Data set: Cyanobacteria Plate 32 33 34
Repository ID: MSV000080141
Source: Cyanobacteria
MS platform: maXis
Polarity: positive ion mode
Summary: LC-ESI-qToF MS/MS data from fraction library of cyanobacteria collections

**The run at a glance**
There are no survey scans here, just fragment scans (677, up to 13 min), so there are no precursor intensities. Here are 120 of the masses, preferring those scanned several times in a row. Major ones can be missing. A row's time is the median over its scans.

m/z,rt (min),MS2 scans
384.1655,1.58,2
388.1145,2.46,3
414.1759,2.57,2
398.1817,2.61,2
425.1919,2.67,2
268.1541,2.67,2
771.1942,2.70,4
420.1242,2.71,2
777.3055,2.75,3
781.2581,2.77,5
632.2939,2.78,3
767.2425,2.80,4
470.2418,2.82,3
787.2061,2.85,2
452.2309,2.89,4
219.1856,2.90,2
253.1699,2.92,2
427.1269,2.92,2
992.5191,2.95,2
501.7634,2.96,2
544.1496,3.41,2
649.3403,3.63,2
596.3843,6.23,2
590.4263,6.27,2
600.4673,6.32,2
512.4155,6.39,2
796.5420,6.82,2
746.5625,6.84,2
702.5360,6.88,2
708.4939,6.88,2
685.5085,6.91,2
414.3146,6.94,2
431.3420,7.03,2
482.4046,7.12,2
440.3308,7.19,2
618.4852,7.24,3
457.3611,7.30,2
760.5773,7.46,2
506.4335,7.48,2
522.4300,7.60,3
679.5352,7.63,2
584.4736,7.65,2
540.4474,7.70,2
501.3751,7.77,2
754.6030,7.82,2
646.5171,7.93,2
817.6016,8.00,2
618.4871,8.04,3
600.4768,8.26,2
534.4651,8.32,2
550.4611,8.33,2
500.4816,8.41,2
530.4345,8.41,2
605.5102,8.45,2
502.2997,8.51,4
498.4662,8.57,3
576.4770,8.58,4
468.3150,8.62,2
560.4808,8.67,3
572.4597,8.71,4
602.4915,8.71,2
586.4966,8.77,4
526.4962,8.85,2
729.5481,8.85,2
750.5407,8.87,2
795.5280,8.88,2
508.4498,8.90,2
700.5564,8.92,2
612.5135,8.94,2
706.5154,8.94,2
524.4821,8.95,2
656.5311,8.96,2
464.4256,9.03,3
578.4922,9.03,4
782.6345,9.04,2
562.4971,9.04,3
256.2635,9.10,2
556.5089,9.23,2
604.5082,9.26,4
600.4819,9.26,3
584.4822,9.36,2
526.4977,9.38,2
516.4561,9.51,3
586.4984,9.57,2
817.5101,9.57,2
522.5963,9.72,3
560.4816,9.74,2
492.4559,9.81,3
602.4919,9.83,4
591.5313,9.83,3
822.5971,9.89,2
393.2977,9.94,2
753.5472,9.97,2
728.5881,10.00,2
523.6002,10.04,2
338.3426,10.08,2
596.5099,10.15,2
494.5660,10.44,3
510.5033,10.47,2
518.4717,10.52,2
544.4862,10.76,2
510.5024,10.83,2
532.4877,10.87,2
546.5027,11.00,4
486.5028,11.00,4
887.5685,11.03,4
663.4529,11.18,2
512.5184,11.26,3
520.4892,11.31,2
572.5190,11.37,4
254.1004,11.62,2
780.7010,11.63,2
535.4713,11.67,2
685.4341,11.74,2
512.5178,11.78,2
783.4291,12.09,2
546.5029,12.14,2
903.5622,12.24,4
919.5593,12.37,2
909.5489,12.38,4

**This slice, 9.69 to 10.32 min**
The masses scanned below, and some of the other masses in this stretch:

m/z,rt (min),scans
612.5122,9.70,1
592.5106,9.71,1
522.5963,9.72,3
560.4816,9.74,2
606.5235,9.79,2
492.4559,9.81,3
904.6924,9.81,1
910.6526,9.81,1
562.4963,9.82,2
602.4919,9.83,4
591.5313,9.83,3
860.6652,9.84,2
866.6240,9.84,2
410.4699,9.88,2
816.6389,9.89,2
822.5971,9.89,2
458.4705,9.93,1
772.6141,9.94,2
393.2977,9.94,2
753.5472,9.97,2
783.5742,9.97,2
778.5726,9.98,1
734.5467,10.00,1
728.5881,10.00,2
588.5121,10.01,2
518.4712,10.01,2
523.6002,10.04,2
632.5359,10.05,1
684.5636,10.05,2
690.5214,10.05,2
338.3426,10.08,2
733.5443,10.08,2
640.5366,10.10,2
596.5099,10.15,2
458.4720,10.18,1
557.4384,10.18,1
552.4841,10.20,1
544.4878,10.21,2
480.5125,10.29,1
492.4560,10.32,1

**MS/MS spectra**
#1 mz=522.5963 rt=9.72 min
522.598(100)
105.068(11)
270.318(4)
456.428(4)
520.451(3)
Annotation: Composition C36H76N+; not identified further. This scan alone may not settle the call.

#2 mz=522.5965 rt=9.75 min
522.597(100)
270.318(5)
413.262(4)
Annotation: Composition C36H76N+; not identified further. This scan alone may not settle the call.

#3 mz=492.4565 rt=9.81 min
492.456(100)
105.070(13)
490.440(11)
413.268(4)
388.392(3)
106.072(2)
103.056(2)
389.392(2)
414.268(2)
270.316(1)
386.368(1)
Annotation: Best ion formula, uncertain: C35H58N+.

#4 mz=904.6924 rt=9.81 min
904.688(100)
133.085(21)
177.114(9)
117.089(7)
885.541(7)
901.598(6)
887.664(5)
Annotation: Best ion formula, uncertain: C46H98NO15+.
Peak assignments: 133.085 C6H13O3+; 177.114 C11H15NO+•; 887.664 C46H95O15+; 904.688 precursor

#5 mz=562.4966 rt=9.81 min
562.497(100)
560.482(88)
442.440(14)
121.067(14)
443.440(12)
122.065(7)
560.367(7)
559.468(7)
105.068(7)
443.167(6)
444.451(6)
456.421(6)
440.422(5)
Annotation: Tentative formulas, best first: C32H69NO4P+, score 0.14.

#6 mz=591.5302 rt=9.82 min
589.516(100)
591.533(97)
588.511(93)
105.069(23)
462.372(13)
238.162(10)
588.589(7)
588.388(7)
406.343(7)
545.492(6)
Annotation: Likely inorganic or metal-containing ion.

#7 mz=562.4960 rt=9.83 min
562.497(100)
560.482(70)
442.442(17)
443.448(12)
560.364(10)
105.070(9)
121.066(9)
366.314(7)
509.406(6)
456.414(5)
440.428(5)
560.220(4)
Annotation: Low-mass fragments fit 105.070 C8H9+. Tentative formulas, best first: C39H64NO+, score 0.16; C32H69NO4P+, score 0.15.

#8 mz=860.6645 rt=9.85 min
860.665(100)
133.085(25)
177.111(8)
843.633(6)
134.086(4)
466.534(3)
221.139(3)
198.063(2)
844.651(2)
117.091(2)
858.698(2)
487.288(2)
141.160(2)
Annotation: Best ion formula, uncertain: C44H94NO14+.
Peak assignments: 117.091 C6H13O2+; 133.085 C6H13O3+; 221.139 C10H21O5+; 466.534 C32H68N+; 860.665 precursor

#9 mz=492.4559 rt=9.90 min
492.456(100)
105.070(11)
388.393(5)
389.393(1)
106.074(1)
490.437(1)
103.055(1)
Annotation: Best ion formula, uncertain: C35H58N+.
Peak assignments: 103.055 C8H7+; 105.070 C8H9+; 388.393 C27H50N+; 492.456 precursor

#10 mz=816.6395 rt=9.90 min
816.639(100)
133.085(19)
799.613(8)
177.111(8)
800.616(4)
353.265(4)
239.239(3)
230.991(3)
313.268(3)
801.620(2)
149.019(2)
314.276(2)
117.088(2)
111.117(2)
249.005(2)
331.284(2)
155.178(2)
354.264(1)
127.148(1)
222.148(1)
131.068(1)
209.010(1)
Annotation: Best ion formula, uncertain: C42H90NO13+. This scan alone may not settle the call.

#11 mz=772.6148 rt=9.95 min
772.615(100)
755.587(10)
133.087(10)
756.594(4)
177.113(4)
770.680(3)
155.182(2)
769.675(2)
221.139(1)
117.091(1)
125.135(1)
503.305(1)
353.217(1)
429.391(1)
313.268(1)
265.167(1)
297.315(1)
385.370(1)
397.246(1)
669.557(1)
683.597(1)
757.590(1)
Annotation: Likely formula C40H82O12 ([M+NH4]+, ion C40H86NO12+). Likely class: Organooxygen compounds.
Candidates for C40H82O12 [M+NH4]+, with the chance of each: CCCCCCCCCCCCCCCCCCOCCOCCOCCOCCOCCOCCOCCOCCOCCOCCOCCO, p=45%; none of these, p=55%
Peak assignments: 117.091 C6H13O2+; 133.087 C6H13O3+; 177.113 C8H17O4+; 221.139 C10H21O5+; 297.315 C20H41O+; 353.217 C16H33O8+; 503.305 C22H47O12+; 755.587 C40H83O12+; 772.615 precursor

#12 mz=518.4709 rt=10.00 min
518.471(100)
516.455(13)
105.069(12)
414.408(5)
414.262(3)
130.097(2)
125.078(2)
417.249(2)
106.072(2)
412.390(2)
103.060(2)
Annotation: Tentative formulas, best first: C37H60N+, score 0.53; C32H60N3O2+, score 0.10. If C37H60N+: fragments: 414.408 C29H52N+, 105.069 C8H9+.

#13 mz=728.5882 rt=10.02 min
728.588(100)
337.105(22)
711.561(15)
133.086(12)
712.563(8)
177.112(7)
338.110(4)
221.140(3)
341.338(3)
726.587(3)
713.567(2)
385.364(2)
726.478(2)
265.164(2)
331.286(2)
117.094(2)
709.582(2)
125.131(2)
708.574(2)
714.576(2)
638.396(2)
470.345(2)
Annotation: Best ion formula, uncertain: C38H82NO11+.

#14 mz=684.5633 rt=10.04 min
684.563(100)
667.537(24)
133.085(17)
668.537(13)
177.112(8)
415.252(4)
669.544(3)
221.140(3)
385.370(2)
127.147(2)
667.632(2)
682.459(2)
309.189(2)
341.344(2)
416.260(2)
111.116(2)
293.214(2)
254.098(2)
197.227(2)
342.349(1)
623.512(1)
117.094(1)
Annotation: Likely formula C36H74O10 ([M+NH4]+, ion C36H78NO10+).
Candidates for C36H74O10 [M+NH4]+, with the chance of each: CCCCCCCCCCCCCCCCCCOCCOCCOCCOCCOCCOCCOCCOCCOCCO, p=50%; none of these, p=50%
Peak assignments: 127.147 C9H19+; 197.227 C14H29+; 309.189 C14H29O7+; 415.252 C18H39O10+; 623.512 C34H71O9+; 667.537 C36H75O10+; 684.563 precursor

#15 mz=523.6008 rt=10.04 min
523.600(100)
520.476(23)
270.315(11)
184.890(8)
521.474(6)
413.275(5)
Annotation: Best ion formula, uncertain: C36H76N+. What was isolated is the M+1 isotope of that ion.

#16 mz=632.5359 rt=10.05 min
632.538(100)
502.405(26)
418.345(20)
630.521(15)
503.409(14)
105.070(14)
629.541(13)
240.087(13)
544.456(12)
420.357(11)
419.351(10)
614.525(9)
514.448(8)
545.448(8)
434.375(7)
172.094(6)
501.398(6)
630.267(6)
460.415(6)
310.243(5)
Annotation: Neutral losses: H2O to 614.525. Low-mass fragments fit 105.070 C8H9+.

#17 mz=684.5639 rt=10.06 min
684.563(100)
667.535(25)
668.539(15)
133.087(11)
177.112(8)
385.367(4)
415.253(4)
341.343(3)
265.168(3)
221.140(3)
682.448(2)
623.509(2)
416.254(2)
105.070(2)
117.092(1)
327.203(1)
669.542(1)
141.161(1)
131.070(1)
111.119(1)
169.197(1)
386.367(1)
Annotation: Likely formula C36H74O10 ([M+NH4]+, ion C36H78NO10+). Likely class: Organooxygen compounds.
Candidates for C36H74O10 [M+NH4]+, with the chance of each: CCCCCCCCCCCCCCCCCCOCCOCCOCCOCCOCCOCCOCCOCCOCCO, p=50%; none of these, p=50%
Peak assignments: 105.070 C8H9+; 117.092 C6H13O2+; 131.070 C6H11O3+; 265.168 C15H23NO3+•; 341.343 C22H45O2+; 415.253 C18H39O10+; 623.509 C34H71O9+; 667.535 C36H75O10+; 684.563 precursor

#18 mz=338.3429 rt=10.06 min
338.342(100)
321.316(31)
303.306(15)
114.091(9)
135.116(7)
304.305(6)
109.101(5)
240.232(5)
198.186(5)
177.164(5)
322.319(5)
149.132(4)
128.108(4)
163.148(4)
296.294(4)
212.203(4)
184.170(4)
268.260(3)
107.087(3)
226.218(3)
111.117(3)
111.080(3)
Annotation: Likely formula C22H43NO ([M+H]+, ion C22H44NO+). Likely class: Fatty Acyls.
Peak assignments: 107.087 C8H11+; 109.101 C8H13+; 111.080 C7H11O+; 111.117 C8H15+; 114.091 C6H12NO+; 135.116 C10H15+; 149.132 C11H17+; 163.148 C12H19+; 177.164 C13H21+; 184.170 C11H22NO+; 198.186 C12H24NO+; 226.218 C14H28NO+; 240.232 C15H30NO+; 296.294 C19H38NO+; 303.306 C22H39+; 321.316 C22H41O+; 338.342 precursor

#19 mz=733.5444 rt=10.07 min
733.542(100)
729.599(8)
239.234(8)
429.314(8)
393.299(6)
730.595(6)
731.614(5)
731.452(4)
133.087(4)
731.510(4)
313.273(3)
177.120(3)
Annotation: Best ion formula, uncertain: C38H78NaO11+. Another ion of the same compound would help confirm this.

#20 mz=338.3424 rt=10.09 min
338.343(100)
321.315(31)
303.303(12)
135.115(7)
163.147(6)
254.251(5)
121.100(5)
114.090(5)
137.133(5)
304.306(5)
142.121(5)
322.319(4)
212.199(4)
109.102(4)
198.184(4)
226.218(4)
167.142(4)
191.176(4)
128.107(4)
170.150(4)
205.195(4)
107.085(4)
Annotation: Likely formula C22H43NO ([M+H]+, ion C22H44NO+). Likely class: Fatty Acyls.
Peak assignments: 107.085 C8H11+; 109.102 C8H13+; 128.107 C7H14NO+; 137.133 C10H17+; 163.147 C12H19+; 167.142 C11H19O+; 212.199 C13H26NO+; 226.218 C14H28NO+; 303.303 C22H39+; 321.315 C22H41O+; 338.343 precursor

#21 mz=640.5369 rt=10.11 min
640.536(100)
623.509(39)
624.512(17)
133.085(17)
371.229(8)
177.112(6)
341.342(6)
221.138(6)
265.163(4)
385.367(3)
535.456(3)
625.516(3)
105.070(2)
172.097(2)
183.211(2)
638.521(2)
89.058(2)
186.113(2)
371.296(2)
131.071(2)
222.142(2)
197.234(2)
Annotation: Likely formula C34H70O9 ([M+NH4]+, ion C34H74NO9+). Likely class: Organooxygen compounds.
Candidates for C34H70O9 [M+NH4]+, with the chance of each: CCCCCCCCCCCCCCCCCCOCCOCCOCCOCCOCCOCCOCCOCCO, p=43%; none of these, p=57%
Peak assignments: 105.070 C8H9+; 131.071 C6H11O3+; 172.097 C8H14NO3+; 183.211 C13H27+; 186.113 C9H16NO3+; 265.163 C12H25O6+; 341.342 C22H45O2+; 371.229 C16H35O9+; 535.456 C30H63O7+; 623.509 C34H71O9+; 640.536 precursor

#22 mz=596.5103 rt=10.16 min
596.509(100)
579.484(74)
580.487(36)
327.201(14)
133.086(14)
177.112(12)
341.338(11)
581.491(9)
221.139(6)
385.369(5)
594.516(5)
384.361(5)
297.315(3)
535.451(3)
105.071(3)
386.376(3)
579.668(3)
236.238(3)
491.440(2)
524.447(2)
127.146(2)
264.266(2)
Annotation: [M+NH4]+ of C32H66O8; a weak lead is CCCCCCCCCCCCCCCCCCOCCOCCOCCOCCOCCOCCOCCO or something close to it. Likely class: Organooxygen compounds.
Peak assignments: 297.315 C20H41O+; 327.201 C14H31O8+; 579.484 C32H67O8+; 596.509 precursor

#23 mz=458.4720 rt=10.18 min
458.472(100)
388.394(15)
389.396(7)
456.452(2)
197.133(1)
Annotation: Composition C32H60N+; not identified further.
Candidates, with the chance of each: CC1CCCCCCCC2C3CCCCCC(C)(C)CCCN3C3(C)CC3(C)C2CCCC1 as [M+H]+, p=9%; CC1CCCCCCC2C3CCCCCC(C)(C)CCCCN3C3(C)CC3(C)C2CCCC1 as [M+H]+, p=6%; 1-pentyl-3,5-di(undecyl)pyridin-1-ium, CCCCCCCCCCCc1cc(CCCCCCCCCCC)c[n+](CCCCC)c1 as [M]+, p=5%; none of these, p=80%
Peak assignments: 388.394 C27H50N+; 458.472 precursor

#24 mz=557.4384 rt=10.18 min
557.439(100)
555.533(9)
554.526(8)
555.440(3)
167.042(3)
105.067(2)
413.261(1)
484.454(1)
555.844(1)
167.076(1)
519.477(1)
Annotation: Composition C30H62NaO7+; not identified further. Another ion of the same compound would help confirm this.

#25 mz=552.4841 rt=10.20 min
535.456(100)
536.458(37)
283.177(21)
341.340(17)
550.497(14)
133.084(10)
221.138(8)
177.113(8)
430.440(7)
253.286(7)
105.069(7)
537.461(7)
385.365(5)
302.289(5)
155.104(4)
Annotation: Likely formula C30H62O7 ([M+NH4]+, ion C30H66NO7+). Likely class: Organooxygen compounds.
Candidates for C30H62O7 [M+NH4]+, with the chance of each: CCCCCCCCCCCCCCCCCCOCCOCCOCCOCCOCCOCCO, p=49%; none of these, p=51%
Peak assignments: 105.069 C8H9+; 535.456 C30H63O7+

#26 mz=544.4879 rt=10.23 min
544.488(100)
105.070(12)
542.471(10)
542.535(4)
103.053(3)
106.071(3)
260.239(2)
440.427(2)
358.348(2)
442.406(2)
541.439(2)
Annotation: Tentative formulas, best first: C39H62N+, score 0.58. If C39H62N+: fragment formulas: 440.427 C31H54N+, 358.348 C25H44N+, 260.239 C18H30N+, 105.070 C8H9+.

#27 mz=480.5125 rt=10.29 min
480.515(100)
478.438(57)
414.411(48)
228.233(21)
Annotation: Best ion formula, uncertain: C32H66NO+. This scan alone may not settle the call.

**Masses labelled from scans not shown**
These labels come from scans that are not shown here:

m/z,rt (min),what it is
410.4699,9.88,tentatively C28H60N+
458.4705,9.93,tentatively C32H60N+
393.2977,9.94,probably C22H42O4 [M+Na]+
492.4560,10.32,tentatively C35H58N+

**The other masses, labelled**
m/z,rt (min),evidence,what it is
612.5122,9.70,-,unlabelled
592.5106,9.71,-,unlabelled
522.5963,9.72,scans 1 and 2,probably C36H76N+
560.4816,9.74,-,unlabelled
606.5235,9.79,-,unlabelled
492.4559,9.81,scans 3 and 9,tentatively C35H58N+
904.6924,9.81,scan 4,"tentatively C46H98NO15+, in a PEG-type series, so probably a contaminant"
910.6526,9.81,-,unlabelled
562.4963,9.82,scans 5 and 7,unlabelled
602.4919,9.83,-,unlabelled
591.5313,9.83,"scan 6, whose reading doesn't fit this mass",unlabelled
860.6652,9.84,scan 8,"tentatively C44H94NO14+, in a PEG-type series, so probably a contaminant"
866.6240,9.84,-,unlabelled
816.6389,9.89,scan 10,"tentatively C42H90NO13+, in a PEG-type series, so probably a contaminant"
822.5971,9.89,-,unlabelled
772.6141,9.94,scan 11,"probably C40H82O12 [M+NH4]+, in a PEG-type series, so probably a contaminant"
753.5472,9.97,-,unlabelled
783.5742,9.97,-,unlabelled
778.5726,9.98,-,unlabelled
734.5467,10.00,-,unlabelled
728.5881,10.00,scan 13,"tentatively C38H82NO11+, in a PEG-type series, so probably a contaminant"
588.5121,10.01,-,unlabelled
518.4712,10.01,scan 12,unlabelled
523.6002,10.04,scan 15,perhaps an isotope peak of C36H76N+
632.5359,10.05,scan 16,unlabelled
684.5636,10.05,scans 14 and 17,"probably C36H74O10 [M+NH4]+, in a PEG-type series, so probably a contaminant"
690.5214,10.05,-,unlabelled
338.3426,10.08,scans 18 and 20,probably C22H43NO [M+H]+
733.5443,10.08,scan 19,tentatively C38H78NaO11+
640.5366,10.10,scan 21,"probably C34H70O9 [M+NH4]+, in a PEG-type series, so probably a contaminant"
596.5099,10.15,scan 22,"tentatively CCCCCCCCCCCCCCCCCCOCCOCCOCCOCCOCCOCCOCCO or an isomer, C32H66O8 [M+NH4]+, usually a lab contaminant"
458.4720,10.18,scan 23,C32H60N+
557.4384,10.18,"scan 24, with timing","probably [M+Na]+ of the molecule that gives 552.4841 (C30H62O7), in a PEG-type series, so probably a contaminant"
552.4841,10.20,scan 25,"probably C30H62O7 [M+NH4]+, in a PEG-type series, so probably a contaminant"
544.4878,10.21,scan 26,unlabelled
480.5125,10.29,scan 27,tentatively C32H66NO+

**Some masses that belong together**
- At 10.20 min, 2 masses probably come from one molecule, C30H62O7, in a PEG-type series, so probably a contaminant: 552.4841 [M+NH4]+ and 557.4384 [M+Na]+.